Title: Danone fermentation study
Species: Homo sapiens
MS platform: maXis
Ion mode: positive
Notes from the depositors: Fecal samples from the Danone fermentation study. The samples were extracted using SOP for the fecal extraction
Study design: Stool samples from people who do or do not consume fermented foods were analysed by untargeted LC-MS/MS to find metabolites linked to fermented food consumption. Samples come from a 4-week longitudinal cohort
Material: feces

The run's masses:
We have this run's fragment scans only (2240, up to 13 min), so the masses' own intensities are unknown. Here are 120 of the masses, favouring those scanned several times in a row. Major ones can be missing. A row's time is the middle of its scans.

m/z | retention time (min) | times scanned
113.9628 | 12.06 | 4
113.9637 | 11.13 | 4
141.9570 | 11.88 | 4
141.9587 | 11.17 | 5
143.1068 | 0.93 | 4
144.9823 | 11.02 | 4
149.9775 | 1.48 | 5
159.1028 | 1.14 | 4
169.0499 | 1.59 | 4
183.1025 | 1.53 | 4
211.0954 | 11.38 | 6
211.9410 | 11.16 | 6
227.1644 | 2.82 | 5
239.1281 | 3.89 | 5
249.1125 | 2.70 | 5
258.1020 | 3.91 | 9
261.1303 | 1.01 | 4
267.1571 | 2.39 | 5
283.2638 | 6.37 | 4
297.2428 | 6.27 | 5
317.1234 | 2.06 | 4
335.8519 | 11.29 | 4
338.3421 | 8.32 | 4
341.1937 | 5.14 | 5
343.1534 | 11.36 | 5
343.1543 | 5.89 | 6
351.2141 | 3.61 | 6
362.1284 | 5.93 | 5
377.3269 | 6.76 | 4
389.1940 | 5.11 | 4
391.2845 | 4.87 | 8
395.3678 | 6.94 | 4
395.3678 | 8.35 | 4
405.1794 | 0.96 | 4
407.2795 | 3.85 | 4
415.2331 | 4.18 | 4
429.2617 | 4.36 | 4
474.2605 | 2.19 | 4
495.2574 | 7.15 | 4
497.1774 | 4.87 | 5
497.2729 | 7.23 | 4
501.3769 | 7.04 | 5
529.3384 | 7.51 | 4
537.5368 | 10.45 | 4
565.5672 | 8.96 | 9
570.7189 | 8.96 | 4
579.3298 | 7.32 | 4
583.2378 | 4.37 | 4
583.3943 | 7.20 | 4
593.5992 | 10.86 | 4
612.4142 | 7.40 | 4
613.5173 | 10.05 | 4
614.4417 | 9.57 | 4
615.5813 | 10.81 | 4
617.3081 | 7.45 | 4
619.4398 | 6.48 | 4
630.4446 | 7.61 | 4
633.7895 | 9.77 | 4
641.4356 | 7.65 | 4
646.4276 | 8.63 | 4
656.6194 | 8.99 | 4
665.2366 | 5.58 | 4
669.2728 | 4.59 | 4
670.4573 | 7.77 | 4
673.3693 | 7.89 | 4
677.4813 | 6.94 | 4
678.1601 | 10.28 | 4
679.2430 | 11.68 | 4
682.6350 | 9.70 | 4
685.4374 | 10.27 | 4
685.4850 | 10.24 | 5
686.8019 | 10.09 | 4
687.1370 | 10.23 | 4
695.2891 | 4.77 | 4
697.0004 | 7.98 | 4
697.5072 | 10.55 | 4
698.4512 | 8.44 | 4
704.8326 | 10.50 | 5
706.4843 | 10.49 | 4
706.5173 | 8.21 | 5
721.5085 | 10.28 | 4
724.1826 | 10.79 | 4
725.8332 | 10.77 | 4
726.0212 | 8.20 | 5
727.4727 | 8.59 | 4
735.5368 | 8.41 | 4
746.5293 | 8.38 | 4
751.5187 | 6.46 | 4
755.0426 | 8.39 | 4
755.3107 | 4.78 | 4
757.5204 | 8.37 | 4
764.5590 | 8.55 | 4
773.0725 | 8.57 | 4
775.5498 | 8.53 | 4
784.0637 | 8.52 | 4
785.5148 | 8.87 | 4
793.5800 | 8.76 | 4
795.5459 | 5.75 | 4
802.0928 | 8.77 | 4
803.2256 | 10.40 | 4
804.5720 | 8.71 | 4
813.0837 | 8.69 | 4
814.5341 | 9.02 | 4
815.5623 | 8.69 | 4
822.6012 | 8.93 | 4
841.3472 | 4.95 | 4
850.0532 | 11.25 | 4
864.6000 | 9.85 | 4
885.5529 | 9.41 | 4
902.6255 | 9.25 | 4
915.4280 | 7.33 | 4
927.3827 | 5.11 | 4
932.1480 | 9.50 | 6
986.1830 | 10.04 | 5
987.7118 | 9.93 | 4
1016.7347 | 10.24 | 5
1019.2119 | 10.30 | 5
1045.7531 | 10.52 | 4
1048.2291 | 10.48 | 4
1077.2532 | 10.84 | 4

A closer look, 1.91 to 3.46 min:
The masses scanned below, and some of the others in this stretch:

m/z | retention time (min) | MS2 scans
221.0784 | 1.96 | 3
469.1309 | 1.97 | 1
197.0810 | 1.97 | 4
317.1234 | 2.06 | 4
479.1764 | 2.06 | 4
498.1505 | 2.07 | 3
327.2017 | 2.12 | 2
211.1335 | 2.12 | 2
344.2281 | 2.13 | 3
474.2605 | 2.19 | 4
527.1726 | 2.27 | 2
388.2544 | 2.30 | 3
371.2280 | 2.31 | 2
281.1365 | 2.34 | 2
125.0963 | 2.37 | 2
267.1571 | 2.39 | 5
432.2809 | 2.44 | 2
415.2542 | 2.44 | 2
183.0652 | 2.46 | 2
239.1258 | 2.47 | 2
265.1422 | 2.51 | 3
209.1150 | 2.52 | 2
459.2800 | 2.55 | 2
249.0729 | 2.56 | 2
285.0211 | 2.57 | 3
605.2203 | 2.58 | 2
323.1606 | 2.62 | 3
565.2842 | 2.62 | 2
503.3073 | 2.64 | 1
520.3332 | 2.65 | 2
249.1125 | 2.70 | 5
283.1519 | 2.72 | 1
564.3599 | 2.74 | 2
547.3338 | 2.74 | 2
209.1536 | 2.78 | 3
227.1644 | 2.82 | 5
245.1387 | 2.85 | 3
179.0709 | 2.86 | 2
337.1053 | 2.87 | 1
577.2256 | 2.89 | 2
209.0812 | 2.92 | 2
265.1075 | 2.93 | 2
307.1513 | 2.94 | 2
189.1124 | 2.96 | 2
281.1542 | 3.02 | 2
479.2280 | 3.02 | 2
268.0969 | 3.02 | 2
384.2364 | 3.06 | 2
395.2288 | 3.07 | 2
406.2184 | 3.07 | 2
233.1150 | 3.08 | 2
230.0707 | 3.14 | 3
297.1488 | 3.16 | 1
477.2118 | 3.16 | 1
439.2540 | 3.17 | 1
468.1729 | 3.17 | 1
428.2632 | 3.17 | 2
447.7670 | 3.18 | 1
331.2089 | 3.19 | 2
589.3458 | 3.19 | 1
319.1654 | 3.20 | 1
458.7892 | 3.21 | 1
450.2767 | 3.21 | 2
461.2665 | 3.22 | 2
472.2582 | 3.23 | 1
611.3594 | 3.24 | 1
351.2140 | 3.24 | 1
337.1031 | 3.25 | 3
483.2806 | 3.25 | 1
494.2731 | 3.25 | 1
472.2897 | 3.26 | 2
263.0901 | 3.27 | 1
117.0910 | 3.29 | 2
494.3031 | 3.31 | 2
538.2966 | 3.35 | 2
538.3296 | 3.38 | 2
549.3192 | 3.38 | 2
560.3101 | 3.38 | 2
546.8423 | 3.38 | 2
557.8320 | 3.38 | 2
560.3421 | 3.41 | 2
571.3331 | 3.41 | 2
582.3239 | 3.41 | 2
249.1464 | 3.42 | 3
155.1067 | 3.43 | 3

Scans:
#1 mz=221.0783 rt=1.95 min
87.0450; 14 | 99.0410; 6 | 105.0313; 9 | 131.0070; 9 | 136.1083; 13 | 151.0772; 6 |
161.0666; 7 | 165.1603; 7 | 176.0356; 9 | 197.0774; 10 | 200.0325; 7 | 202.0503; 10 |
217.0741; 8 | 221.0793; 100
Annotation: Best ion formula, uncertain: C10H14NaO4+. This scan alone may not settle the call.

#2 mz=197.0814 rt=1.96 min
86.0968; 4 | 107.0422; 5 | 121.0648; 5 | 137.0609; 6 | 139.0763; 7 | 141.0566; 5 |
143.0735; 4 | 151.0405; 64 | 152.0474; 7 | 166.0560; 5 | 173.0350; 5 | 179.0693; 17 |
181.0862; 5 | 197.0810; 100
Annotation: Composition C10H13O4+; not identified further. This scan alone may not settle the call.

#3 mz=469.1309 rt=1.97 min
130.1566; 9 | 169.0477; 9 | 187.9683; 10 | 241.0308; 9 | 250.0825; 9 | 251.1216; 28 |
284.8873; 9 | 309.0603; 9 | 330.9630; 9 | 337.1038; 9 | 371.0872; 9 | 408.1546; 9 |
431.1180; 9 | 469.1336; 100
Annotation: Ranked ion formulas (unconfirmed): C17H29N2O9S2+ 0.13. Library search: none.

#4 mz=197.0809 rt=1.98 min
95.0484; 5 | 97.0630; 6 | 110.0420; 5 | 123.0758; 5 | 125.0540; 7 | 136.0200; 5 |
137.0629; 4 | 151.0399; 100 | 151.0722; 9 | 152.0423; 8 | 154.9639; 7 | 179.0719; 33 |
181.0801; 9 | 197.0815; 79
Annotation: Ion C10H13O4+, likely [M+H]+ of C10H12O4; structure open. (p = 0.84).
Peaks: 197.0815 C10H13O4+ (precursor) | 151.0399 C8H7O3+ | 95.0484 C6H7O+

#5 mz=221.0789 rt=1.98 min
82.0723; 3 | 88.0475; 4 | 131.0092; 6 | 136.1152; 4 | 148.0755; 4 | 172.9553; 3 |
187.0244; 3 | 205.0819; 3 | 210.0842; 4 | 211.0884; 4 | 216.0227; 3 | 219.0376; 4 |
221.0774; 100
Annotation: Best ion formula, uncertain: C10H14NaO4+. This scan alone may not settle the call.

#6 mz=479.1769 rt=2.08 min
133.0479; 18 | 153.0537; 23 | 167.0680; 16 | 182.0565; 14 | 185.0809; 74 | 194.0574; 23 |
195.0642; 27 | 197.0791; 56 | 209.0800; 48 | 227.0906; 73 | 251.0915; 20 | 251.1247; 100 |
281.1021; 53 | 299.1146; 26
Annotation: Composition C20H31O13+; not identified further. (p = 1.00).
Peaks: 299.1146 C14H19O7+ | 281.1021 C14H17O6+ | 251.0915 C13H15O5+ | 227.0906 C11H15O5+ | 209.0800 C11H13O4+ | 194.0574 C10H10O4+• | 185.0809 C9H13O4+ | 182.0565 C9H10O4+•

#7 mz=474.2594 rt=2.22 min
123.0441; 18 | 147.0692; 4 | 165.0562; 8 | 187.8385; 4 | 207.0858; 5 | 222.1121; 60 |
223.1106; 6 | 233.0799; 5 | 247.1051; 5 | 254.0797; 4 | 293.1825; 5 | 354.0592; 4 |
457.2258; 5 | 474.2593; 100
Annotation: Tentatively Di-dihydrocaffeoyl spermidine, O=C(CCc1ccc(O)c(O)c1)NCCCCNCCCNC(=O)CCc1ccc(O)c(O)c1 or a related isomer (C25H35N3O6, [M+H]+). (p = 0.58).
Peaks: 474.2593 C25H36N3O6+ (precursor) | 223.1106 C14H13N3+• | 222.1121 C12H16NO3+ | 207.0858 C8H15O6+ | 123.0441 C7H7O2+
Possible structures for C25H35N3O6 [M+H]+ (probability): 20% Di-dihydrocaffeoyl spermidine, O=C(CCc1ccc(O)c(O)c1)NCCCCNCCCNC(=O)CCc1ccc(O)c(O)c1 | 80% none of these

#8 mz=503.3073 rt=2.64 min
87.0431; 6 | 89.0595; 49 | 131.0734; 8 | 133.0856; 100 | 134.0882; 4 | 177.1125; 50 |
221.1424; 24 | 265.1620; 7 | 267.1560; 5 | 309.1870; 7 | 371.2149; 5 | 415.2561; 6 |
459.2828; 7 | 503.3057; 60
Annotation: C22H46O12, seen as [M+H]+; assigned to undecaethylene glycol, OCCOCCOCCOCCOCCOCCOCCOCCOCCOCCOCCO. (p = 0.92). Likely class: Organooxygen compounds.
Peaks: 503.3057 C22H47O12+ (precursor) | 459.2828 C20H43O11+ | 415.2561 C18H39O10+ (piece *OCCOCCOCCOCCOCCOCCOCCOCCOCCO) | 177.1125 C8H17O4+ (piece *CCOCCOCCOCCO) | 133.0856 C6H13O3+ (piece *CCOCCOCCO) | 89.0595 C4H9O2+ (piece *CCOCCO)
Possible structures for C22H46O12 [M+H]+ (probability): 92% undecaethylene glycol, OCCOCCOCCOCCOCCOCCOCCOCCOCCOCCOCCO | 8% none of these

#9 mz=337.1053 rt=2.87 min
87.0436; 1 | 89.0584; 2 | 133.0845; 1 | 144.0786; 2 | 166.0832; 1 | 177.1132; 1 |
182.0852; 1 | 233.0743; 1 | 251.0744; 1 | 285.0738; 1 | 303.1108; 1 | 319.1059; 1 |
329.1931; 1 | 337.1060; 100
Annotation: Best ion formula, uncertain: C20H17O5+. Possibly formed in the source.

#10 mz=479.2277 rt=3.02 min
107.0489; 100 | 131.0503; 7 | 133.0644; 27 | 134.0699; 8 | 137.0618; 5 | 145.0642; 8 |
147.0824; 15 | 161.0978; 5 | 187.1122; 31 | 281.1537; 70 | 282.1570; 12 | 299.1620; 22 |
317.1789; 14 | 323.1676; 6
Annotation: Ion C25H35O9+, likely [M+H]+ of C25H34O9; structure open. This scan alone may not settle the call. (p = 0.76).
Peaks: 281.1537 C19H21O2+ | 187.1122 C13H15O+ | 145.0642 C10H9O+ | 133.0644 C9H9O+ | 107.0489 C7H7O+
Possible structures for C25H34O9 [M+H]+ (probability): 31% OCC1OC(OC(CCc2ccc(O)cc2)CC(O)CCc2ccc(O)cc2)C(O)C(O)C1O | 4% OCC1OC(OC(CCc2ccc(O)cc2)C(O)CCCc2ccc(O)cc2)C(O)C(O)C1O | 3% OCC1OC(OC(CCCCc2ccc(O)c(O)c2)CCc2ccc(O)cc2)C(O)C(O)C1O | 62% none of these

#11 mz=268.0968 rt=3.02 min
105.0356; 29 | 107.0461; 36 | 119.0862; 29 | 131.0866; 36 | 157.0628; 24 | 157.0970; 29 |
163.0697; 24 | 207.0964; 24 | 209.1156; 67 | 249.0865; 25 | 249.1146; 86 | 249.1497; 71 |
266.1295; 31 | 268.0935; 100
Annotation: Best ion formula, uncertain: C16H14NO3+. This scan alone may not settle the call.

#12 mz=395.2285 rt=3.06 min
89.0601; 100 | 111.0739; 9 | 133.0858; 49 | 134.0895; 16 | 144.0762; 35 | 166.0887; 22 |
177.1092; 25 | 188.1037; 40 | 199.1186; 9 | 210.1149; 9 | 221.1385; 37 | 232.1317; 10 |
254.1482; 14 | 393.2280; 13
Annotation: By mass alone: 144.0762 C5H10N3O2+, 89.0601 C4H9O2+. Formula: undetermined. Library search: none.

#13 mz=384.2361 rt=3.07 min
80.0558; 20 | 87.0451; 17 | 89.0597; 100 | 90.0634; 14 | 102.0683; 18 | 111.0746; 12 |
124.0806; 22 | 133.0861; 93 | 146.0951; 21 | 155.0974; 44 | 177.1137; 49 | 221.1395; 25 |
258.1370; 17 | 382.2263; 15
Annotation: Best ion formula, uncertain: C20H34NO6+. This scan alone may not settle the call. (p = 0.84).
Peaks: 221.1395 C10H21O5+ | 133.0861 C6H13O3+ | 89.0597 C4H9O2+ | 87.0451 C4H7O2+

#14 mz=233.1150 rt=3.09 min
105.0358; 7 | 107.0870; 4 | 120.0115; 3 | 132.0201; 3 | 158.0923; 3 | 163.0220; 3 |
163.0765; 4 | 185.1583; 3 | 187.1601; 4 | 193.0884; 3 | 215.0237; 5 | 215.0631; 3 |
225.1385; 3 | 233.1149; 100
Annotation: Best ion formula, uncertain: C12H18NaO3+. This scan alone may not settle the call.

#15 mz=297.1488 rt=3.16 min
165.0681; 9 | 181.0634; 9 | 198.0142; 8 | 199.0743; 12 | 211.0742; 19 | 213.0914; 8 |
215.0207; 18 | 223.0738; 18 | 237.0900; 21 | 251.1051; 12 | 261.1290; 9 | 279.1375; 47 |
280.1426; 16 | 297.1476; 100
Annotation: Best ion formula, uncertain: C19H21O3+.

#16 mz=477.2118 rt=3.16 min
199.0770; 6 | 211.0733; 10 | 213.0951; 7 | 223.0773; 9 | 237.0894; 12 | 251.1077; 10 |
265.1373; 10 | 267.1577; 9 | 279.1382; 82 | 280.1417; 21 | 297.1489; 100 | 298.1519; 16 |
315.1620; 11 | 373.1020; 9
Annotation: Ion C25H33O9+, likely [M+H]+ of C25H32O9; structure open. This scan alone may not settle the call. (p = 0.90).
Peaks: 297.1489 C19H21O3+ | 279.1382 C19H19O2+ | 251.1077 C17H15O2+

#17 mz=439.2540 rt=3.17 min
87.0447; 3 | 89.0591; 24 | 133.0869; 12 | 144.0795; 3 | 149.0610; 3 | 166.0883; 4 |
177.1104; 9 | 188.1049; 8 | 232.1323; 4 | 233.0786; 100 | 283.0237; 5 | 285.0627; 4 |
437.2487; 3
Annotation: By mass alone: 133.0869 C6H13O3+, 89.0591 C4H9O2+. Formula: undetermined. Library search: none.

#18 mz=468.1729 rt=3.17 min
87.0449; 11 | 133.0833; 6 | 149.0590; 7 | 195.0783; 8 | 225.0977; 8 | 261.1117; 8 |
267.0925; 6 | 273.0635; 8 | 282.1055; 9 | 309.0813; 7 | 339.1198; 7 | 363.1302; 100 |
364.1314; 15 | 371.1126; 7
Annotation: By mass alone: 87.0449 C4H7O2+. Formula: undetermined. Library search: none.

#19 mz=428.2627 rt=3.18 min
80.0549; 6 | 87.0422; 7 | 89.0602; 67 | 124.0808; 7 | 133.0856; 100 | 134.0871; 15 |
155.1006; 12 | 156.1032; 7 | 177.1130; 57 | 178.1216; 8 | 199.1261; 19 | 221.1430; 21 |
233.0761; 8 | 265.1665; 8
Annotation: Best ion formula, uncertain: C22H38NO7+. This scan alone may not settle the call. (p = 0.81).
Peaks: 177.1130 C8H17O4+ | 133.0856 C6H13O3+ | 89.0602 C4H9O2+

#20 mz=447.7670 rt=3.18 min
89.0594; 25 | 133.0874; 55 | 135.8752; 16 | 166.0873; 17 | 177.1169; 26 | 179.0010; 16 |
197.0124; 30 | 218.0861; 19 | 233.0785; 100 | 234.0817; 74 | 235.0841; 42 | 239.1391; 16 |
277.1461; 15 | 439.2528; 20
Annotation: By mass alone: 166.0873 C9H12NO2+, 89.0594 C4H9O2+. Formula: undetermined. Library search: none.

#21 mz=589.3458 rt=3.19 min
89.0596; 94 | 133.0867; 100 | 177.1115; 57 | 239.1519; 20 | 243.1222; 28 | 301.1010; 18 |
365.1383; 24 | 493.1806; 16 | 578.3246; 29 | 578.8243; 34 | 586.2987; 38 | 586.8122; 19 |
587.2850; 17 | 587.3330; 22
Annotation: Best ion formula, uncertain: C26H53O14+. This scan alone may not settle the call.

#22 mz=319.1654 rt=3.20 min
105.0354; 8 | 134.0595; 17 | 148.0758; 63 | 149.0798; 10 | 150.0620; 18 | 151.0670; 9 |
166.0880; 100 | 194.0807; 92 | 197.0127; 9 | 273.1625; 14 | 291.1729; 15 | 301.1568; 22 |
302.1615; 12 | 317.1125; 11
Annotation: Best ion formula, uncertain: C17H23N2O4+. This scan alone may not settle the call.

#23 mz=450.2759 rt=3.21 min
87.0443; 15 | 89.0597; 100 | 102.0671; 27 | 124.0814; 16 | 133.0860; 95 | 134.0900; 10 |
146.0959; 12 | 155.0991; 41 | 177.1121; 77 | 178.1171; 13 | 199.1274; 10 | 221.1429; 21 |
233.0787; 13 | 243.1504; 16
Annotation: By mass alone: 146.0959 C10H12N+, 89.0597 C4H9O2+, 87.0443 C4H7O2+. Formula: undetermined. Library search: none.

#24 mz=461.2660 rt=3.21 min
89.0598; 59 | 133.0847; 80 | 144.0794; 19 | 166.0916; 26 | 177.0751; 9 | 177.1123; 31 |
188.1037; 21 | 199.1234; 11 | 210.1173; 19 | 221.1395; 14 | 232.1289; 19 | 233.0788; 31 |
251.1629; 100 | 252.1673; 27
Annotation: Best ion formula, uncertain: C25H37N2O6+. This scan alone may not settle the call.

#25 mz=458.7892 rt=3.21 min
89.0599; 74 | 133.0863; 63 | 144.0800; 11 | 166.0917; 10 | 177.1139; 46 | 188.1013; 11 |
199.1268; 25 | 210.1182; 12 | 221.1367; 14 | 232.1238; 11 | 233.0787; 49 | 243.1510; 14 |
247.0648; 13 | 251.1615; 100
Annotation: By mass alone: 133.0863 C6H13O3+, 89.0599 C4H9O2+. Formula: undetermined. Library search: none.

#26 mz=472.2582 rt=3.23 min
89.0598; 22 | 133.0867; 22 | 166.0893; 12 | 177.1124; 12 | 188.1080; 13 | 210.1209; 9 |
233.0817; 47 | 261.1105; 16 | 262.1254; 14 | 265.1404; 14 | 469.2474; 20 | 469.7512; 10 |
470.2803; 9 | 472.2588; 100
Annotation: By mass alone: 133.0867 C6H13O3+, 89.0598 C4H9O2+. Formula: undetermined. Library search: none.

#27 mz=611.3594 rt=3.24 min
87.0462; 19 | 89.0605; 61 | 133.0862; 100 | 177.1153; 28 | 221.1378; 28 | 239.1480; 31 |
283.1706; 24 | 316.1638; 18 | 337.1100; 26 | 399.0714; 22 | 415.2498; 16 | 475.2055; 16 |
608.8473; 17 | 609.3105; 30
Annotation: Best ion formula, uncertain: C34H52NaO8+. This scan alone may not settle the call. (p = 0.74).
Peaks: 415.2498 C25H35O5+ | 316.1638 C17H25NaO4+• | 283.1706 C19H23O2+ | 239.1480 C10H23O6+

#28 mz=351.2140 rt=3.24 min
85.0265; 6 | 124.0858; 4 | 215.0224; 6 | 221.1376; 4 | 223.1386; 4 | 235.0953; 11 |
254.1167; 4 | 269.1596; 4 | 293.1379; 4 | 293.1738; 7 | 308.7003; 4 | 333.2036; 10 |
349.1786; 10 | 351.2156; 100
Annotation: Precursor loses H2O to 333.2036. Formula: undetermined. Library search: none.

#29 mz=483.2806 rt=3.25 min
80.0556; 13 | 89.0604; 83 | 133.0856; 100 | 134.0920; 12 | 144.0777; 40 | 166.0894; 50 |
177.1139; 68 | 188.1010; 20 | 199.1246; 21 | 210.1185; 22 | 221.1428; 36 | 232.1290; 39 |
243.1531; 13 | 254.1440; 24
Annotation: By mass alone: 89.0604 C4H9O2+. Formula: undetermined. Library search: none.

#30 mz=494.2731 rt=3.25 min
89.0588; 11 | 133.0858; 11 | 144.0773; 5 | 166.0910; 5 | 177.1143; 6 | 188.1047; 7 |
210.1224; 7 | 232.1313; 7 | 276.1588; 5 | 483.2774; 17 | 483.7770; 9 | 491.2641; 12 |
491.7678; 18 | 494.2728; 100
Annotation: Best ion formula, uncertain: C24H41NNaO8+. This ion alone may not settle the call.

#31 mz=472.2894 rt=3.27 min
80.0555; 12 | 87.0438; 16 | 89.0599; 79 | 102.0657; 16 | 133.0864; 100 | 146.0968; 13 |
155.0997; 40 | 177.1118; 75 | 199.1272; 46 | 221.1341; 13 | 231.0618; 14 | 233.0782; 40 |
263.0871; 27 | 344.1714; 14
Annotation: Best ion formula, uncertain: C24H42NO8+. (p = 0.82).
Peaks: 344.1714 C16H26NO7+ | 177.1118 C8H17O4+ | 146.0968 C10H12N+ | 133.0864 C6H13O3+ | 89.0599 C4H9O2+ | 87.0438 C4H7O2+

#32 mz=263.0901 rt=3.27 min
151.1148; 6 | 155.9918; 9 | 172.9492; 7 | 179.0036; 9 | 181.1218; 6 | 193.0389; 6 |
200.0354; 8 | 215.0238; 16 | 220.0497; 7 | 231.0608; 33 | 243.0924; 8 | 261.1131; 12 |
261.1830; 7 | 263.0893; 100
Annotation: Best ion formula, uncertain: C12H16NaO5+. This scan alone may not settle the call.

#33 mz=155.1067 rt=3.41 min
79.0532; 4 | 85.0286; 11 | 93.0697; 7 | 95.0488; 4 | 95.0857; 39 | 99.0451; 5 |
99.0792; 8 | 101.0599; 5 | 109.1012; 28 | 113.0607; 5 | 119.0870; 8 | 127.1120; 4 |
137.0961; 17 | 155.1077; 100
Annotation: Ion C9H15O2+, likely [M+H]+ of C9H14O2; structure open. (p = 0.91).
Peaks: 155.1077 C9H15O2+ (precursor) | 137.0961 C9H13O+ | 127.1120 C8H15O+ | 113.0607 C6H9O2+ | 109.1012 C8H13+ | 101.0599 C5H9O2+ | 99.0451 C5H7O2+ | 95.0857 C7H11+ | 95.0488 C6H7O+ | 93.0697 C7H9+ | 85.0286 C4H5O2+
Possible structures for C9H14O2 [M+H]+ (probability): 14% 5-pent-1-enyloxolan-2-one, CCCC=CC1CCC(=O)O1 | 4% 5-(3-methylbut-1-enyl)oxolan-2-one, CC(C)C=CC1CCC(=O)O1 | 82% none of these

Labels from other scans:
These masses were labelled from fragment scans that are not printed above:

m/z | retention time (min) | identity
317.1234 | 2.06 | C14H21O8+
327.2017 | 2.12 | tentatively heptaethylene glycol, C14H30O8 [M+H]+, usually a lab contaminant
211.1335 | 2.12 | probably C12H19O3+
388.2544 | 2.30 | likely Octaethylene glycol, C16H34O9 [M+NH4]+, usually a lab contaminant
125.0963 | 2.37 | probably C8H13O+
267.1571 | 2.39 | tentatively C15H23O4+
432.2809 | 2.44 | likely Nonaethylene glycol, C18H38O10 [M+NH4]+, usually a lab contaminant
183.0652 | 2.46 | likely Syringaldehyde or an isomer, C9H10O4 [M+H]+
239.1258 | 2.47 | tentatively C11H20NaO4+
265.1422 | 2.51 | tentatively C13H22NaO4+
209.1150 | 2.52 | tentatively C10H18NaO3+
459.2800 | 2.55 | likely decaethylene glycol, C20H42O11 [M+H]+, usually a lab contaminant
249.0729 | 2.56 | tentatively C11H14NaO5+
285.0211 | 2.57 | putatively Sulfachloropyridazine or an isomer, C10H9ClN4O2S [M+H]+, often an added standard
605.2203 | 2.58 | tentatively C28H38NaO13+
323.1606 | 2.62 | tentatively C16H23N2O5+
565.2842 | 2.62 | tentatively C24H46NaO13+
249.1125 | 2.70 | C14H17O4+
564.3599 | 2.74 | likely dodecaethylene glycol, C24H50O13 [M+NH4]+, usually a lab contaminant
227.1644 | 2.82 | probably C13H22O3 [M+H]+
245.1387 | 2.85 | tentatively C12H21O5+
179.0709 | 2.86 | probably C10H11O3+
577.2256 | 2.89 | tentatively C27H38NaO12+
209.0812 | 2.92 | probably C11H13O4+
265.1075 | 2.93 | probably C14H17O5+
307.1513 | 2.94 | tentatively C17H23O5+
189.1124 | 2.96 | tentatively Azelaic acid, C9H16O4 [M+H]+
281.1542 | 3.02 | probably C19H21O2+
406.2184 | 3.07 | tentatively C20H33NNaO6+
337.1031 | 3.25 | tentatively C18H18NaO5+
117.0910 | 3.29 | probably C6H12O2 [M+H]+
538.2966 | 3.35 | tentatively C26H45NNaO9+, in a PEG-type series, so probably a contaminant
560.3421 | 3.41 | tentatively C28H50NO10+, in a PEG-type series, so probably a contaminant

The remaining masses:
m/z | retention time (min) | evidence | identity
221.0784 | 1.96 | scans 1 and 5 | tentatively C10H14NaO4+
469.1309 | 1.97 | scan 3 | not assigned
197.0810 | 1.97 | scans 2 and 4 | probably C10H12O4 [M+H]+
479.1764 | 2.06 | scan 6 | C20H31O13+
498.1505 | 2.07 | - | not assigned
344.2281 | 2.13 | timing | probably [M+NH4]+ of the molecule that gives 327.2017 (tentatively heptaethylene glycol), usually a lab contaminant
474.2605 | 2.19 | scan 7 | tentatively Di-dihydrocaffeoyl spermidine or an isomer, C25H35N3O6 [M+H]+
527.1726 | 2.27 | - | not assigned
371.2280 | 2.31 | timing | probably [M+H]+ of the molecule that gives 388.2544 (likely Octaethylene glycol), usually a lab contaminant
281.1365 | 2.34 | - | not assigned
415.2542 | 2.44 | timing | probably [M+H]+ of the molecule that gives 432.2809 (likely Nonaethylene glycol), usually a lab contaminant
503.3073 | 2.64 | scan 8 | undecaethylene glycol, C22H46O12 [M+H]+, usually a lab contaminant
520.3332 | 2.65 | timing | probably [M+NH4]+ of the molecule that gives 503.3073 (undecaethylene glycol), usually a lab contaminant
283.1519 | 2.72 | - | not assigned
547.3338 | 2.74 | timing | probably [M+H]+ of the molecule that gives 564.3599 (likely dodecaethylene glycol), usually a lab contaminant
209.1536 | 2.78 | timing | probably [M+H-H2O]+ of the molecule that gives 227.1644 (C13H22O3)
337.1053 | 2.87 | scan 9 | tentatively C20H17O5+
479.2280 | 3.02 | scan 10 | probably C25H34O9 [M+H]+
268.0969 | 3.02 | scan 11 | tentatively C16H14NO3+
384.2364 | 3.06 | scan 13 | tentatively C20H34NO6+, in a PEG-type series, so probably a contaminant
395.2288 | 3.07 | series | likely a PEG-type polymer or detergent, in a series with steps of C2H4O
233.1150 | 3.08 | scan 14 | tentatively C12H18NaO3+
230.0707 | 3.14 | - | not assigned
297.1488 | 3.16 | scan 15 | tentatively C19H21O3+
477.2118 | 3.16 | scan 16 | probably C25H32O9 [M+H]+
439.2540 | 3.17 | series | likely a PEG-type polymer or detergent, in a series with steps of C2H4O
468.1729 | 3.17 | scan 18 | not assigned
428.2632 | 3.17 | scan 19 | tentatively C22H38NO7+, in a PEG-type series, so probably a contaminant
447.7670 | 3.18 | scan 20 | not assigned
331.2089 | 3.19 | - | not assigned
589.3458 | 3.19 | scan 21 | tentatively C26H53O14+
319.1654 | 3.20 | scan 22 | tentatively C17H23N2O4+
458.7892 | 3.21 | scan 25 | not assigned
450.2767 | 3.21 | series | likely a PEG-type polymer or detergent, in a series with steps of C2H4O
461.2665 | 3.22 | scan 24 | tentatively C25H37N2O6+
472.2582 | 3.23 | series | likely a PEG-type polymer or detergent, in a series with steps of C2H4O
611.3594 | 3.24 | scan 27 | tentatively C34H52NaO8+
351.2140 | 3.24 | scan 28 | not assigned
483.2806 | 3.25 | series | likely a PEG-type polymer or detergent, in a series with steps of C2H4O
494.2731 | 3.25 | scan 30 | tentatively C24H41NNaO8+, in a PEG-type series, so probably a contaminant
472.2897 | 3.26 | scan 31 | tentatively C24H42NO8+, in a PEG-type series, so probably a contaminant
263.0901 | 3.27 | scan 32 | tentatively C12H16NaO5+
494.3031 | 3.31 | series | likely a PEG-type polymer or detergent, in a series with steps of C2H4O
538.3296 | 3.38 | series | likely a PEG-type polymer or detergent, in a series with steps of C2H4O
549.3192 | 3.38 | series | likely a PEG-type polymer or detergent, in a series with steps of C2H4O
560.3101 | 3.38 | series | likely a PEG-type polymer or detergent, in a series with steps of C2H4O
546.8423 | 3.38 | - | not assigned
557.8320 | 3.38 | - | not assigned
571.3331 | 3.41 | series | likely a PEG-type polymer or detergent, in a series with steps of C2H4O
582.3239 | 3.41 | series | likely a PEG-type polymer or detergent, in a series with steps of C2H4O
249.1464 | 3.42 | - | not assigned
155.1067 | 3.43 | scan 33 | probably C9H14O2 [M+H]+

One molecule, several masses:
- At 2.12 min, 2 masses probably come from one molecule, tentatively heptaethylene glycol (C14H30O8), usually a lab contaminant: 327.2017 [M+H]+ and 344.2281 [M+NH4]+.
- At 2.30 min, 2 masses probably come from one molecule, likely Octaethylene glycol (C16H34O9), usually a lab contaminant: 388.2544 [M+NH4]+ and 371.2280 [M+H]+.
- At 2.44 min, 2 masses probably come from one molecule, likely Nonaethylene glycol (C18H38O10), usually a lab contaminant: 432.2809 [M+NH4]+ and 415.2542 [M+H]+.
- At 2.64 min, 2 masses probably come from one molecule, undecaethylene glycol (C22H46O12), usually a lab contaminant: 503.3073 [M+H]+ and 520.3332 [M+NH4]+.
- At 2.74 min, 2 masses probably come from one molecule, likely dodecaethylene glycol (C24H50O13), usually a lab contaminant: 564.3599 [M+NH4]+ and 547.3338 [M+H]+.
- At 2.82 min, 2 masses probably come from one molecule, C13H22O3: 227.1644 [M+H]+ and 209.1536 [M+H-H2O]+.